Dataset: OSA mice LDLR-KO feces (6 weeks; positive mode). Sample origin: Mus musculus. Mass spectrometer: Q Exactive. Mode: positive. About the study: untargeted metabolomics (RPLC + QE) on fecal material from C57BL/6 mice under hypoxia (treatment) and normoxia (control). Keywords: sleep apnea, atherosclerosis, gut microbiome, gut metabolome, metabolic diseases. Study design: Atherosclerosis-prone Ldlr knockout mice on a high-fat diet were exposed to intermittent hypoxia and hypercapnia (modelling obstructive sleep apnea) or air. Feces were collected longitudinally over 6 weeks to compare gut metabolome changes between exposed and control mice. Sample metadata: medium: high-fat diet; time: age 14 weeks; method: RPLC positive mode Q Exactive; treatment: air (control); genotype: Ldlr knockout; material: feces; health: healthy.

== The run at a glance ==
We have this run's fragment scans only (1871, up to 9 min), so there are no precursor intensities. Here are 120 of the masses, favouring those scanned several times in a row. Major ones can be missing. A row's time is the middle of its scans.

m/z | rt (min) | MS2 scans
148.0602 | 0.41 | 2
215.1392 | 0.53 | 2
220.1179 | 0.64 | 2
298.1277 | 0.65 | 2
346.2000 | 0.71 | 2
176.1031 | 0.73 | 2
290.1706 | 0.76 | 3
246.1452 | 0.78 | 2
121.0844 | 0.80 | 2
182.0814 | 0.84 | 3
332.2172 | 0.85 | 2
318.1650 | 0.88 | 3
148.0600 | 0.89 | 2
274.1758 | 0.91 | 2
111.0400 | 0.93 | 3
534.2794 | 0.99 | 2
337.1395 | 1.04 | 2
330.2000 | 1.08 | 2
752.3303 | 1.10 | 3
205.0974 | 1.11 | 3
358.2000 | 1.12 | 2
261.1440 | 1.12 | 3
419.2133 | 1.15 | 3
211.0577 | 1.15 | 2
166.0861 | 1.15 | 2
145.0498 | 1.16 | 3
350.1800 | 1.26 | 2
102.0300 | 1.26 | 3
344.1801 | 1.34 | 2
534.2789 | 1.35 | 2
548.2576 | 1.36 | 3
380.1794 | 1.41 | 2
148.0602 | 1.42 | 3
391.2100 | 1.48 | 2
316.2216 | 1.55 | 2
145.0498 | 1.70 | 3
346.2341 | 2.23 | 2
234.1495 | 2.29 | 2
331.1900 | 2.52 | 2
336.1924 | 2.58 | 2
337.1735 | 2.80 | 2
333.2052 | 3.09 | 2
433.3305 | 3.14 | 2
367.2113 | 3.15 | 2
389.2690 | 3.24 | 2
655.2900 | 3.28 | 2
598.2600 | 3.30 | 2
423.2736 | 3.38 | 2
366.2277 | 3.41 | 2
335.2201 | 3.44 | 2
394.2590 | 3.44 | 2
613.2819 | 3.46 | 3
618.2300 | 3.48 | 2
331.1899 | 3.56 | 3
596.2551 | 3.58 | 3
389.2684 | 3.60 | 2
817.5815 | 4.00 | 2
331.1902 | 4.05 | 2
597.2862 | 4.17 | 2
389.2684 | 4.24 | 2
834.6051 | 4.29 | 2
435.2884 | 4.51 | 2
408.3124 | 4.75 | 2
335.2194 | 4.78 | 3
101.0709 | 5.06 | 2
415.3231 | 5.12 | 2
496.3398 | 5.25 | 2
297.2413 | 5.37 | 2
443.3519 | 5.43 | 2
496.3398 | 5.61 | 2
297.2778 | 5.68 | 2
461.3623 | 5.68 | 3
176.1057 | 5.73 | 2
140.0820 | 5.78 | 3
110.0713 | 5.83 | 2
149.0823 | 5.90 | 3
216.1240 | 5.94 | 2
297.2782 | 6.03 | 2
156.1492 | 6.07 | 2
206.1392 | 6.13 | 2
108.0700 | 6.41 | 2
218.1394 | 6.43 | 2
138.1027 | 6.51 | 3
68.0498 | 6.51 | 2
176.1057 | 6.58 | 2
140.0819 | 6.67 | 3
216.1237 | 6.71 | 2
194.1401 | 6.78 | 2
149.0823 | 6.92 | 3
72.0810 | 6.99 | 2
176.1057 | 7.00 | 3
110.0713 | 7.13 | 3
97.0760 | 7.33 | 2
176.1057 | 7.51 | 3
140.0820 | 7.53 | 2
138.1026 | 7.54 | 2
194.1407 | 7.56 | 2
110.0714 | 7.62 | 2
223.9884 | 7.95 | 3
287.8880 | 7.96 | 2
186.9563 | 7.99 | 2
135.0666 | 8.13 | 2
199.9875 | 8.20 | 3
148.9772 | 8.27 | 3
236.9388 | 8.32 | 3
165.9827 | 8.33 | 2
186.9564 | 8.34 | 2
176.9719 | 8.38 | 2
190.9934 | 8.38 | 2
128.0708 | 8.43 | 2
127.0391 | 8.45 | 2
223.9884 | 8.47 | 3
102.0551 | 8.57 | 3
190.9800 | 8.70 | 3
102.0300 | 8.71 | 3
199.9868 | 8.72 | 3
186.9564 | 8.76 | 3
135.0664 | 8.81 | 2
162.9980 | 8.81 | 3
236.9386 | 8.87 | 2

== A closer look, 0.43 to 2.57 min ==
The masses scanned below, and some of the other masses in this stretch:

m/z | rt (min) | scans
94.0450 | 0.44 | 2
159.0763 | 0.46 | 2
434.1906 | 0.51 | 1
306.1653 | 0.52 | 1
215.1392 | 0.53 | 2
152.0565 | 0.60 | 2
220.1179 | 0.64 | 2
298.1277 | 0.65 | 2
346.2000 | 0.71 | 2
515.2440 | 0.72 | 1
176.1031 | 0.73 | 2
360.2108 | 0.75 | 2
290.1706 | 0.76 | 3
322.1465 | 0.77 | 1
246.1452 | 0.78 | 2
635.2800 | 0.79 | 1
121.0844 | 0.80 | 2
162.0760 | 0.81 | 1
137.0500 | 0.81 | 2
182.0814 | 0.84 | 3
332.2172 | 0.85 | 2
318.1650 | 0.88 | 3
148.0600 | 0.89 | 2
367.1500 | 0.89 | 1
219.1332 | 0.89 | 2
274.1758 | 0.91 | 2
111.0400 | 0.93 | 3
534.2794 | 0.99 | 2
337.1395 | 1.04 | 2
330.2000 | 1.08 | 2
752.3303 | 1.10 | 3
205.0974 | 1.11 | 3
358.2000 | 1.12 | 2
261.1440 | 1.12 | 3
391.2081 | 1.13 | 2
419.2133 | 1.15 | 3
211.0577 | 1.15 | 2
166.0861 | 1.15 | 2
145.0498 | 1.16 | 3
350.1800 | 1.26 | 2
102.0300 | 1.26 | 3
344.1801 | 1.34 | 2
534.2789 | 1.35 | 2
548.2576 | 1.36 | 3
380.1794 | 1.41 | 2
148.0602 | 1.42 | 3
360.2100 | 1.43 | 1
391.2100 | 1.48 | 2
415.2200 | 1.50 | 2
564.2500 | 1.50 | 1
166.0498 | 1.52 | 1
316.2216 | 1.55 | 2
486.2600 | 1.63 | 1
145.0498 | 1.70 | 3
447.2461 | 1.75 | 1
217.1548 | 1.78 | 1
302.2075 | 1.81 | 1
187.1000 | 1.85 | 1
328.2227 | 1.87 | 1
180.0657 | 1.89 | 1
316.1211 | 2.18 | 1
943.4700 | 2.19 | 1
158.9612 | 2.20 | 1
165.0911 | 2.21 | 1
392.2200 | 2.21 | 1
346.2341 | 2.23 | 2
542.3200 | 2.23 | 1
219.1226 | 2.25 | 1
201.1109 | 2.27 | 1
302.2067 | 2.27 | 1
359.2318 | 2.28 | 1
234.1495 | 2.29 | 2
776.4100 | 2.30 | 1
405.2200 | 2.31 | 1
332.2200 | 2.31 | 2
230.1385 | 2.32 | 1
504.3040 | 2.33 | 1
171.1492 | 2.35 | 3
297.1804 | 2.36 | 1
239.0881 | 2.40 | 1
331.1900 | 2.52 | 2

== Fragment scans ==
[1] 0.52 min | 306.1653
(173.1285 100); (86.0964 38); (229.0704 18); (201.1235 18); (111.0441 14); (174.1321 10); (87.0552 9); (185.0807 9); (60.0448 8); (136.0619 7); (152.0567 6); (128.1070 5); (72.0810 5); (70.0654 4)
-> C12H24N3O6+; most likely C12H23N3O6 as [M+H]+. No structure assigned. Likely class: Polypeptides.
Candidates for C12H23N3O6 [M+H]+, with the chance of each: Ser-Leu-Ser, CC(C)CC(NC(=O)C(N)CO)C(=O)NC(CO)C(=O)O, p=16% | Ser-Ile-Ser, CCC(C)C(NC(=O)C(N)CO)C(=O)NC(CO)C(=O)O, p=4% | other, p=80%

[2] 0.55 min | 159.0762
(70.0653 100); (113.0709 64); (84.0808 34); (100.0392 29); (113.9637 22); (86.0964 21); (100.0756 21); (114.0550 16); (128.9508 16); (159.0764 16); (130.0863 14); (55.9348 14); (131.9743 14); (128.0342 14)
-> Fragments: 113.0709 C5H9N2O+, 84.0808 C5H10N+, 70.0653 C4H8N+. C6H11N2O3+; most likely C6H10N2O3 as [M+H]+. No structure assigned. Likely class: Carboxylic acids and derivatives.

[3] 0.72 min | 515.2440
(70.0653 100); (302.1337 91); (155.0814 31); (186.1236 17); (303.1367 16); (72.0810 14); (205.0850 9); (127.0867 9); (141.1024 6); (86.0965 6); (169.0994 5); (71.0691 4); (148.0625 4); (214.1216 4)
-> C21H35N6O9+; most likely C21H34N6O9 as [M+H]+. No structure assigned. A better scan would help confirm this.
Candidates for C21H34N6O9 [M+H]+, with the chance of each: CC(C)C(NC(=O)C(N)CC(N)=O)C(=O)N1CCCC1C(=O)NCC(=O)NC(CCC(=O)O)C(=O)O (in silico), p=17% | other, p=83%

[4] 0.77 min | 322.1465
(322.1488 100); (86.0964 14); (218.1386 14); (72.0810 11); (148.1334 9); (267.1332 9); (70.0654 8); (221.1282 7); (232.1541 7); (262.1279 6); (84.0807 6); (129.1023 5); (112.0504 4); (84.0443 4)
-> C13H24NO8+; most likely C13H24NO8 as [M]+. No structure assigned.
Candidates for C13H24NO8 [M]+, with the chance of each: C[N+](C)(C)CCOCCOC(=O)CC(O)(CC(=O)O)C(=O)O (in silico), p=15% | other, p=85%

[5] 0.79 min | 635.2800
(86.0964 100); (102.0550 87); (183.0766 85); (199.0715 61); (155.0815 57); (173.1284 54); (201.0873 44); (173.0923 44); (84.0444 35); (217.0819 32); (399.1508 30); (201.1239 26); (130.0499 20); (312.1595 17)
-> By mass alone: 130.0499 C5H8NO3+, 102.0550 C4H8NO2+, 86.0964 C5H12N+, 84.0444 C4H6NO+. Commonly read as 86.0964 (leucine or isoleucine immonium), 84.0444 (glutamate or glutamine fragment), though other structures fit.

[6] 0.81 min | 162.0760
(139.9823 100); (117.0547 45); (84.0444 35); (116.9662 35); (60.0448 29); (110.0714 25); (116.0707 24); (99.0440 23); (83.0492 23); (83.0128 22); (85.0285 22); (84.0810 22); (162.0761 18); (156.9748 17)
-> Assigned product ions: 117.0547 C5H9O3+, 84.0444 C4H6NO+, 60.0448 C2H6NO+. Composition C6H12NO4+; not identified further.
Candidates for C6H13NO5 [M+H-H2O]+, with the chance of each: 2-amino-6-(hydroxymethyl)oxane-3,4,5-triol, NC1OC(CO)C(O)C(O)C1O, p=6% | Glucosamine, NC1C(O)OC(CO)C(O)C1O, p=5% | other, p=89%

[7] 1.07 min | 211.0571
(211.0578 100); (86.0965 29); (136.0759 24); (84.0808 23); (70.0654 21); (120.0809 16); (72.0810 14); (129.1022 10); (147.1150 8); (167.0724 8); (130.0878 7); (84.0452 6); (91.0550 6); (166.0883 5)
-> Not annotated.

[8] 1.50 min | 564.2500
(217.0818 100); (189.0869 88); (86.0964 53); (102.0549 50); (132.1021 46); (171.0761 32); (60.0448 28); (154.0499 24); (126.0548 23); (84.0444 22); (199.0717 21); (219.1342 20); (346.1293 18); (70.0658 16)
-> Peaks explained: 217.0818 C8H13N2O5+, 189.0869 C7H13N2O4+, 86.0964 C5H12N+. C22H38N5O12+; most likely C22H37N5O12 as [M+H]+. No structure assigned.

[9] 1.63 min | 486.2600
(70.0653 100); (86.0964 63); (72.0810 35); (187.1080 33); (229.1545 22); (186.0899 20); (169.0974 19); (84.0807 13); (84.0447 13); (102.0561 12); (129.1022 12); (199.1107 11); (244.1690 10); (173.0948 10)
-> Peaks explained: 229.1545 C11H21N2O3+, 187.1080 C8H15N2O3+, 169.0974 C8H13N2O2+, 86.0964 C5H12N+, 72.0810 C4H10N+, 70.0653 C4H8N+. C21H36N5O8+; most likely C21H35N5O8 as [M+H]+. No structure assigned.

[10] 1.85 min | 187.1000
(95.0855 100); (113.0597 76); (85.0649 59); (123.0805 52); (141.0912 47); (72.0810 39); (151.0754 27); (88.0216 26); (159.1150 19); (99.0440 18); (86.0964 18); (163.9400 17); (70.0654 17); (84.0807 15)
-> By mass alone: 95.0855 C7H11+, 86.0964 C5H12N+, 84.0807 C5H10N+, 72.0810 C4H10N+, 70.0654 C4H8N+. Commonly read as 86.0964 (leucine or isoleucine immonium), 84.0807 (lysine or pipecolate immonium), 70.0654 (proline immonium), though other structures fit.

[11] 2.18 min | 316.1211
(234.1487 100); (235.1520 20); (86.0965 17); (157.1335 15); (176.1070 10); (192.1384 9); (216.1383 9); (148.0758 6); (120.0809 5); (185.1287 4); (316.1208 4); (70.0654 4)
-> Peaks explained: 234.1487 C14H20NO2+, 216.1383 C14H18NO+, 192.1384 C12H18NO+, 176.1070 C11H14NO+, 148.0758 C9H10NO+, 86.0965 C5H12N+. Ion formula probably C14H22NO5S+.

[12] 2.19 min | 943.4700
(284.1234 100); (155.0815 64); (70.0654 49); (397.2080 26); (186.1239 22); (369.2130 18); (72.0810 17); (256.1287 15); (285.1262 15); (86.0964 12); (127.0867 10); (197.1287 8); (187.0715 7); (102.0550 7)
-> C40H67N10O16+; most likely C40H66N10O16 as [M+H]+. No structure assigned.

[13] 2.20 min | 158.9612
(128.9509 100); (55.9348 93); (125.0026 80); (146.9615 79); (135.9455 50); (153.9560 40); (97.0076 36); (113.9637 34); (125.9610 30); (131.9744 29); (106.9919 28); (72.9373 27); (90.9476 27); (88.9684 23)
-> Likely inorganic or metal-containing ion.

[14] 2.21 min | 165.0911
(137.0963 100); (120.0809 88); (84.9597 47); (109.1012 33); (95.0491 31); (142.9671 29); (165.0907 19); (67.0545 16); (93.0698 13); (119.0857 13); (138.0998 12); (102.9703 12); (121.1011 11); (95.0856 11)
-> Neutral losses: CO to 137.0963, CO2 to 121.1011, CH2O2 to 119.0857. By mass alone: 120.0809 C8H10N+, 119.0857 C9H11+, 109.1012 C8H13+, 93.0698 C7H9+, 67.0545 C5H7+. Commonly read as 120.0809 (phenylalanine immonium), though other structures fit.

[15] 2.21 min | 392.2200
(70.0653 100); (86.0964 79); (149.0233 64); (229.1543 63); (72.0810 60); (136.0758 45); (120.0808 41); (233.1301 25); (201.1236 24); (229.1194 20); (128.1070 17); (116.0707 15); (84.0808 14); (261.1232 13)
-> Assigned ions: 229.1543 C11H21N2O3+, 149.0233 C8H5O3+, 86.0964 C5H12N+, 70.0653 C4H8N+. [M+H]+ of C20H29N3O5; a weak lead is Tyr-Pro-Ile, CCC(C)C(NC(=O)C1CCCN1C(=O)C(N)Cc1ccc(O)cc1)C(=O)O or something close to it.

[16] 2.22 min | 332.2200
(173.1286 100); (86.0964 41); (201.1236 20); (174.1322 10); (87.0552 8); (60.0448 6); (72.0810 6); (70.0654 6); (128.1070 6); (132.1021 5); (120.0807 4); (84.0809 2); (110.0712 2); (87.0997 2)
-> C15H30N3O5+; most likely C15H29N3O5 as [M+H]+. No structure assigned. Likely class: Carboxylic acids and derivatives.
Candidates for C15H29N3O5 [M+H]+, with the chance of each: Ser-Ile-Ile, CCC(C)C(NC(=O)C(NC(=O)C(N)CO)C(C)CC)C(=O)O, p=16% | Ser-Ile-Leu, CCC(C)C(NC(=O)C(N)CO)C(=O)NC(CC(C)C)C(=O)O, p=10% | Ser-Leu-Leu, CC(C)CC(NC(=O)C(CC(C)C)NC(=O)C(N)CO)C(=O)O, p=4% | Ser-Leu-Ile, CCC(C)C(NC(=O)C(CC(C)C)NC(=O)C(N)CO)C(=O)O, p=4% | other, p=66%

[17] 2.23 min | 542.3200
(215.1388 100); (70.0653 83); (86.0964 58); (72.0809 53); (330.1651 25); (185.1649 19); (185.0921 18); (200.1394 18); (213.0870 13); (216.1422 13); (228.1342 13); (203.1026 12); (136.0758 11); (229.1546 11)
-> Peaks explained: 330.1651 C14H24N3O6+, 215.1388 C10H19N2O3+, 185.1649 C10H21N2O+, 86.0964 C5H12N+, 72.0809 C4H10N+, 70.0653 C4H8N+. [M+H]+ of C25H43N5O8; a weak lead is CC(C)CC(N)C(=O)NC(CC(=O)O)C(=O)NC(C(=O)N1CCCC1C(=O)NC(C(=O)O)C(C)C)C(C)C or something close to it. Likely class: Polypeptides.

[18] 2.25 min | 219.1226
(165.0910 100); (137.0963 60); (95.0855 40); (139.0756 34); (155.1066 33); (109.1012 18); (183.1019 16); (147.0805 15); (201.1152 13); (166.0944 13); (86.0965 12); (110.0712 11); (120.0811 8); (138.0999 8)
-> Neutral losses: 2 H2O to 183.1019, 3 H2O to 165.0910, CH2O2 + H2O to 155.1066. By mass alone: 120.0811 C8H10N+, 109.1012 C8H13+, 95.0855 C7H11+, 86.0965 C5H12N+.

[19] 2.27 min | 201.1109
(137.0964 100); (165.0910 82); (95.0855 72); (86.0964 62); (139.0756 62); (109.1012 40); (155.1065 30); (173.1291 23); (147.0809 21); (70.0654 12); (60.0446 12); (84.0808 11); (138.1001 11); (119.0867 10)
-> Neutral losses: 2 H2O to 165.0910, CH2O2 to 155.1065. By mass alone: 109.1012 C8H13+, 95.0855 C7H11+, 84.0808 C5H10N+, 70.0654 C4H8N+.

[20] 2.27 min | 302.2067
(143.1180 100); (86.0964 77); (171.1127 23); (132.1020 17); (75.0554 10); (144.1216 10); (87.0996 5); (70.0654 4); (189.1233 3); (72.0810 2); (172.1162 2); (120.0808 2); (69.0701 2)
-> Assigned ions: 171.1127 C8H15N2O2+, 143.1180 C7H15N2O+, 132.1020 C6H14NO2+, 86.0964 C5H12N+, 75.0554 C2H7N2O+. C14H28N3O4+; most likely C14H27N3O4 as [M+H]+. No structure assigned.
Candidates for C14H27N3O4 [M+H]+, with the chance of each: Gly-Ile-Ile, CCC(C)C(NC(=O)C(NC(=O)CN)C(C)CC)C(=O)O, p=17% | Gly-Leu-Ile, CCC(C)C(NC(=O)C(CC(C)C)NC(=O)CN)C(=O)O, p=5% | Gly-Ile-Leu, CCC(C)C(NC(=O)CN)C(=O)NC(CC(C)C)C(=O)O, p=4% | other, p=74%

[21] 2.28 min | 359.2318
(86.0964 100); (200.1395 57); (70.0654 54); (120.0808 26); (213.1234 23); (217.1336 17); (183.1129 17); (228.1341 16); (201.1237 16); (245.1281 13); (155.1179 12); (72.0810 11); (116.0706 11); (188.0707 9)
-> Assigned product ions: 200.1395 C9H18N3O2+, 86.0964 C5H12N+. [M+H]+ of C16H30N4O5; a weak lead is Leu-Asn-Ile, CCC(C)C(NC(=O)C(CC(N)=O)NC(=O)C(N)CC(C)C)C(=O)O or something close to it.
Candidates for C16H30N4O5 [M+H]+, with the chance of each: Leu-Asn-Ile, CCC(C)C(NC(=O)C(CC(N)=O)NC(=O)C(N)CC(C)C)C(=O)O, p=5% | Ile-Asn-Ile, CCC(C)C(N)C(=O)NC(CC(N)=O)C(=O)NC(C(=O)O)C(C)CC, p=5% | other, p=90%

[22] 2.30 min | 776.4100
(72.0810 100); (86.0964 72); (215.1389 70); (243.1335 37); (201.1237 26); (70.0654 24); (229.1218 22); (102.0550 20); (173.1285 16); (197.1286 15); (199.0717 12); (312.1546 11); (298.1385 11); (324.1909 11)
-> By mass alone: 102.0550 C4H8NO2+, 86.0964 C5H12N+, 72.0810 C4H10N+, 70.0654 C4H8N+. Commonly read as 86.0964 (leucine or isoleucine immonium), 70.0654 (proline immonium), though other structures fit.

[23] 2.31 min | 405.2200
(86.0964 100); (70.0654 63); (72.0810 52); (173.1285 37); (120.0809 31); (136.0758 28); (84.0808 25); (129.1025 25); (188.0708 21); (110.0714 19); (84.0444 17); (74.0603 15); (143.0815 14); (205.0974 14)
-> Candidate ion formulas, none certain: C22H33N2O3S+ 0.21. By mass alone: 120.0809 C8H10N+, 86.0964 C5H12N+, 84.0808 C5H10N+, 72.0810 C4H10N+, 70.0654 C4H8N+. Commonly read as 120.0809 (phenylalanine immonium), 86.0964 (leucine or isoleucine immonium), 84.0808 (lysine or pipecolate immonium), though other structures fit.

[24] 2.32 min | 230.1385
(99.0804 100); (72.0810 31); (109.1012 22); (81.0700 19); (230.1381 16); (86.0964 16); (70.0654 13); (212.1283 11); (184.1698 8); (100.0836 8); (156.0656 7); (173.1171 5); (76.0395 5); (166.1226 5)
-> Fragments: 109.1012 C8H13+, 99.0804 C6H11O+, 72.0810 C4H10N+. C11H20NO4+; most likely C11H19NO4 as [M+H]+. No structure assigned.

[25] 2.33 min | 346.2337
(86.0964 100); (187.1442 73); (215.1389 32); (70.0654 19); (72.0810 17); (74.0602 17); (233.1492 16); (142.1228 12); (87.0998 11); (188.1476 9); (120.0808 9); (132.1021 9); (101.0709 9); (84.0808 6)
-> C16H32N3O5+; most likely C16H31N3O5 as [M+H]+. No structure assigned. Likely class: Polypeptides.
Candidates for C16H31N3O5 [M+H]+, with the chance of each: Thr-Ile-Ile, CCC(C)C(NC(=O)C(NC(=O)C(N)C(C)O)C(C)CC)C(=O)O, p=13% | Thr-Ile-Leu, CCC(C)C(NC(=O)C(N)C(C)O)C(=O)NC(CC(C)C)C(=O)O, p=7% | Thr-Leu-Ile, CCC(C)C(NC(=O)C(CC(C)C)NC(=O)C(N)C(C)O)C(=O)O, p=5% | other, p=75%

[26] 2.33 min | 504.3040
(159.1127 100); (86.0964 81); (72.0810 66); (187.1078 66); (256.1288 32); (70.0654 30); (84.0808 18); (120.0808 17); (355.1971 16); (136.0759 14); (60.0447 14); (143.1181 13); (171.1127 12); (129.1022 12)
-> Ion formula probably C23H48NNaO7P+. This spectrum alone may not be enough to confirm it.

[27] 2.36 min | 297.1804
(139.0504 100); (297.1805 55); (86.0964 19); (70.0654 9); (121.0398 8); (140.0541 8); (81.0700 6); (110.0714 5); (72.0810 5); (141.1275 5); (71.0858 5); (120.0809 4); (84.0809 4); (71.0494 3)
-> Composition C15H25N2O4+; not identified further. A better scan would help confirm this.

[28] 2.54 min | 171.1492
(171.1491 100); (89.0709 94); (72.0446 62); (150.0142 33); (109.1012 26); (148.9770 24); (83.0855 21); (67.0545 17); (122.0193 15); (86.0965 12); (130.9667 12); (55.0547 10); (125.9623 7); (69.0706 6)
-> Assigned product ions: 89.0709 C3H9N2O+, 72.0446 C3H6NO+. [M+H]+ of C9H18N2O; best candidate, uncertain: 3-Cyclohexyl-1,1-dimethylurea, CN(C)C(=O)NC1CCCCC1.
Candidates for C9H18N2O [M+H]+, with the chance of each: 3-Cyclohexyl-1,1-dimethylurea, CN(C)C(=O)NC1CCCCC1, p=61% | other, p=39%

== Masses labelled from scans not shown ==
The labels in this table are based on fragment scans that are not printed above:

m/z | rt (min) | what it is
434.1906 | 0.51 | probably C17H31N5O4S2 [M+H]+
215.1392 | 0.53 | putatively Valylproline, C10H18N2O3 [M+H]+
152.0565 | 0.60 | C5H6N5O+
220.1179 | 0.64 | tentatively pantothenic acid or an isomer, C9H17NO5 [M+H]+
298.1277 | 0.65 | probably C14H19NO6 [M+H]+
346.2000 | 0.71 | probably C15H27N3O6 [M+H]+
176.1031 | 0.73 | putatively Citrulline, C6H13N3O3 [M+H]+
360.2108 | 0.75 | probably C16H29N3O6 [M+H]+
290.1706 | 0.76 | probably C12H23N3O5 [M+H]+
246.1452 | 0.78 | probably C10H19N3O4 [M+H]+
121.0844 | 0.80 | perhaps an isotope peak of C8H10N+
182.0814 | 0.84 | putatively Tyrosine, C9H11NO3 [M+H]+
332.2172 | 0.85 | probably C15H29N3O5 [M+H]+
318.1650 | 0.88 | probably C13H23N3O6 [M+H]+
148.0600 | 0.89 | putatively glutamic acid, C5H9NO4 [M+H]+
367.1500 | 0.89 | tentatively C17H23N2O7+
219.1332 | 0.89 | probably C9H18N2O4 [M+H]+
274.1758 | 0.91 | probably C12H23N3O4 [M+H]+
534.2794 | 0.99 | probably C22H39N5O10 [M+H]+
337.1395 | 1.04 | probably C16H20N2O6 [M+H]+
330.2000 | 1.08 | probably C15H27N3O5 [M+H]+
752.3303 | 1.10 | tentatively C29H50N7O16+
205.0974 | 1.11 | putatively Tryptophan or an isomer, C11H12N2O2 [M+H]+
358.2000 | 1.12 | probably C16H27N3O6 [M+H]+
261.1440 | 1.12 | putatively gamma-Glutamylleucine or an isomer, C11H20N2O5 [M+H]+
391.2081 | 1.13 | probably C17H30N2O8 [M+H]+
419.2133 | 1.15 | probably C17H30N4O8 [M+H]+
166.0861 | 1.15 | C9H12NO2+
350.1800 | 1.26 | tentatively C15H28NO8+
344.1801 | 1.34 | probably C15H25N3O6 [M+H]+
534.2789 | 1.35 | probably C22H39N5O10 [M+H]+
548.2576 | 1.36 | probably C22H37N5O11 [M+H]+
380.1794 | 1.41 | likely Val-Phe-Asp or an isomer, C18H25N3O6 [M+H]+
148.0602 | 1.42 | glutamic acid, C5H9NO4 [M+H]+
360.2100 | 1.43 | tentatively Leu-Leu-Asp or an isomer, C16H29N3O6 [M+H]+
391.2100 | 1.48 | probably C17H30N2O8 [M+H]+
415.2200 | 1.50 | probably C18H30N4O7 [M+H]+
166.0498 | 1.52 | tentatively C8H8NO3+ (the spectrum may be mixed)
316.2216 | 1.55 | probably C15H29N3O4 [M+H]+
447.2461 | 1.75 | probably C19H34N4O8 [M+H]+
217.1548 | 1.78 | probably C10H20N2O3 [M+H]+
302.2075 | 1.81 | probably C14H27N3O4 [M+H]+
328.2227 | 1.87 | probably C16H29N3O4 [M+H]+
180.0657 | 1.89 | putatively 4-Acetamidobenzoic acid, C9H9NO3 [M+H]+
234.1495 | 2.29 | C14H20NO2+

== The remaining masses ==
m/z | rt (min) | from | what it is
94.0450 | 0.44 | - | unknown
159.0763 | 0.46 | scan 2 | probably C6H10N2O3 [M+H]+
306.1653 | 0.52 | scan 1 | probably C12H23N3O6 [M+H]+
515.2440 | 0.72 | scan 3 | probably C21H34N6O9 [M+H]+
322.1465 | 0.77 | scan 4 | probably C13H24NO8 [M]+
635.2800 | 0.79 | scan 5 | unknown
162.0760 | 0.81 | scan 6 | C6H12NO4+
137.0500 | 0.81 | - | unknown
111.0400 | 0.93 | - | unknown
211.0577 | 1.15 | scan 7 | unknown
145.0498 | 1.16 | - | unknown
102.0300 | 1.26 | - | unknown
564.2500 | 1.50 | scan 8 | probably C22H37N5O12 [M+H]+
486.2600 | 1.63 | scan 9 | probably C21H35N5O8 [M+H]+
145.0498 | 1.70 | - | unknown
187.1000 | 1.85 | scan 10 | unknown
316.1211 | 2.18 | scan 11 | tentatively C14H22NO5S+
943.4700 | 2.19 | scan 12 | probably C40H66N10O16 [M+H]+
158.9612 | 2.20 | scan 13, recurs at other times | probably an inorganic or metal-containing ion (perhaps background, or a peak's tail)
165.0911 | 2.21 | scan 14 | unknown
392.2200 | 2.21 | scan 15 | tentatively Tyr-Pro-Ile or an isomer, C20H29N3O5 [M+H]+
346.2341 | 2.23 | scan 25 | probably C16H31N3O5 [M+H]+
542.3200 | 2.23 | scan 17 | tentatively CC(C)CC(N)C(=O)NC(CC(=O)O)C(=O)NC(C(=O)N1CCCC1C(=O)NC(C(=O)O)C(C)C)C(C)C or an isomer, C25H43N5O8 [M+H]+
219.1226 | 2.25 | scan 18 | unknown
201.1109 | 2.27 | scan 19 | unknown
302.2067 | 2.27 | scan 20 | probably C14H27N3O4 [M+H]+
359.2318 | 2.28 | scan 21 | tentatively Leu-Asn-Ile or an isomer, C16H30N4O5 [M+H]+
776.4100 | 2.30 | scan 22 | unknown
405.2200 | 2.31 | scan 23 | unknown
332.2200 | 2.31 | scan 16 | probably C15H29N3O5 [M+H]+
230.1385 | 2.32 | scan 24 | probably C11H19NO4 [M+H]+
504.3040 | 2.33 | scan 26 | tentatively C23H48NNaO7P+
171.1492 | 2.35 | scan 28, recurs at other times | tentatively 3-Cyclohexyl-1,1-dimethylurea, C9H18N2O [M+H]+ (perhaps background, or a peak's tail)
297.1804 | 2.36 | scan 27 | probably C15H25N2O4+
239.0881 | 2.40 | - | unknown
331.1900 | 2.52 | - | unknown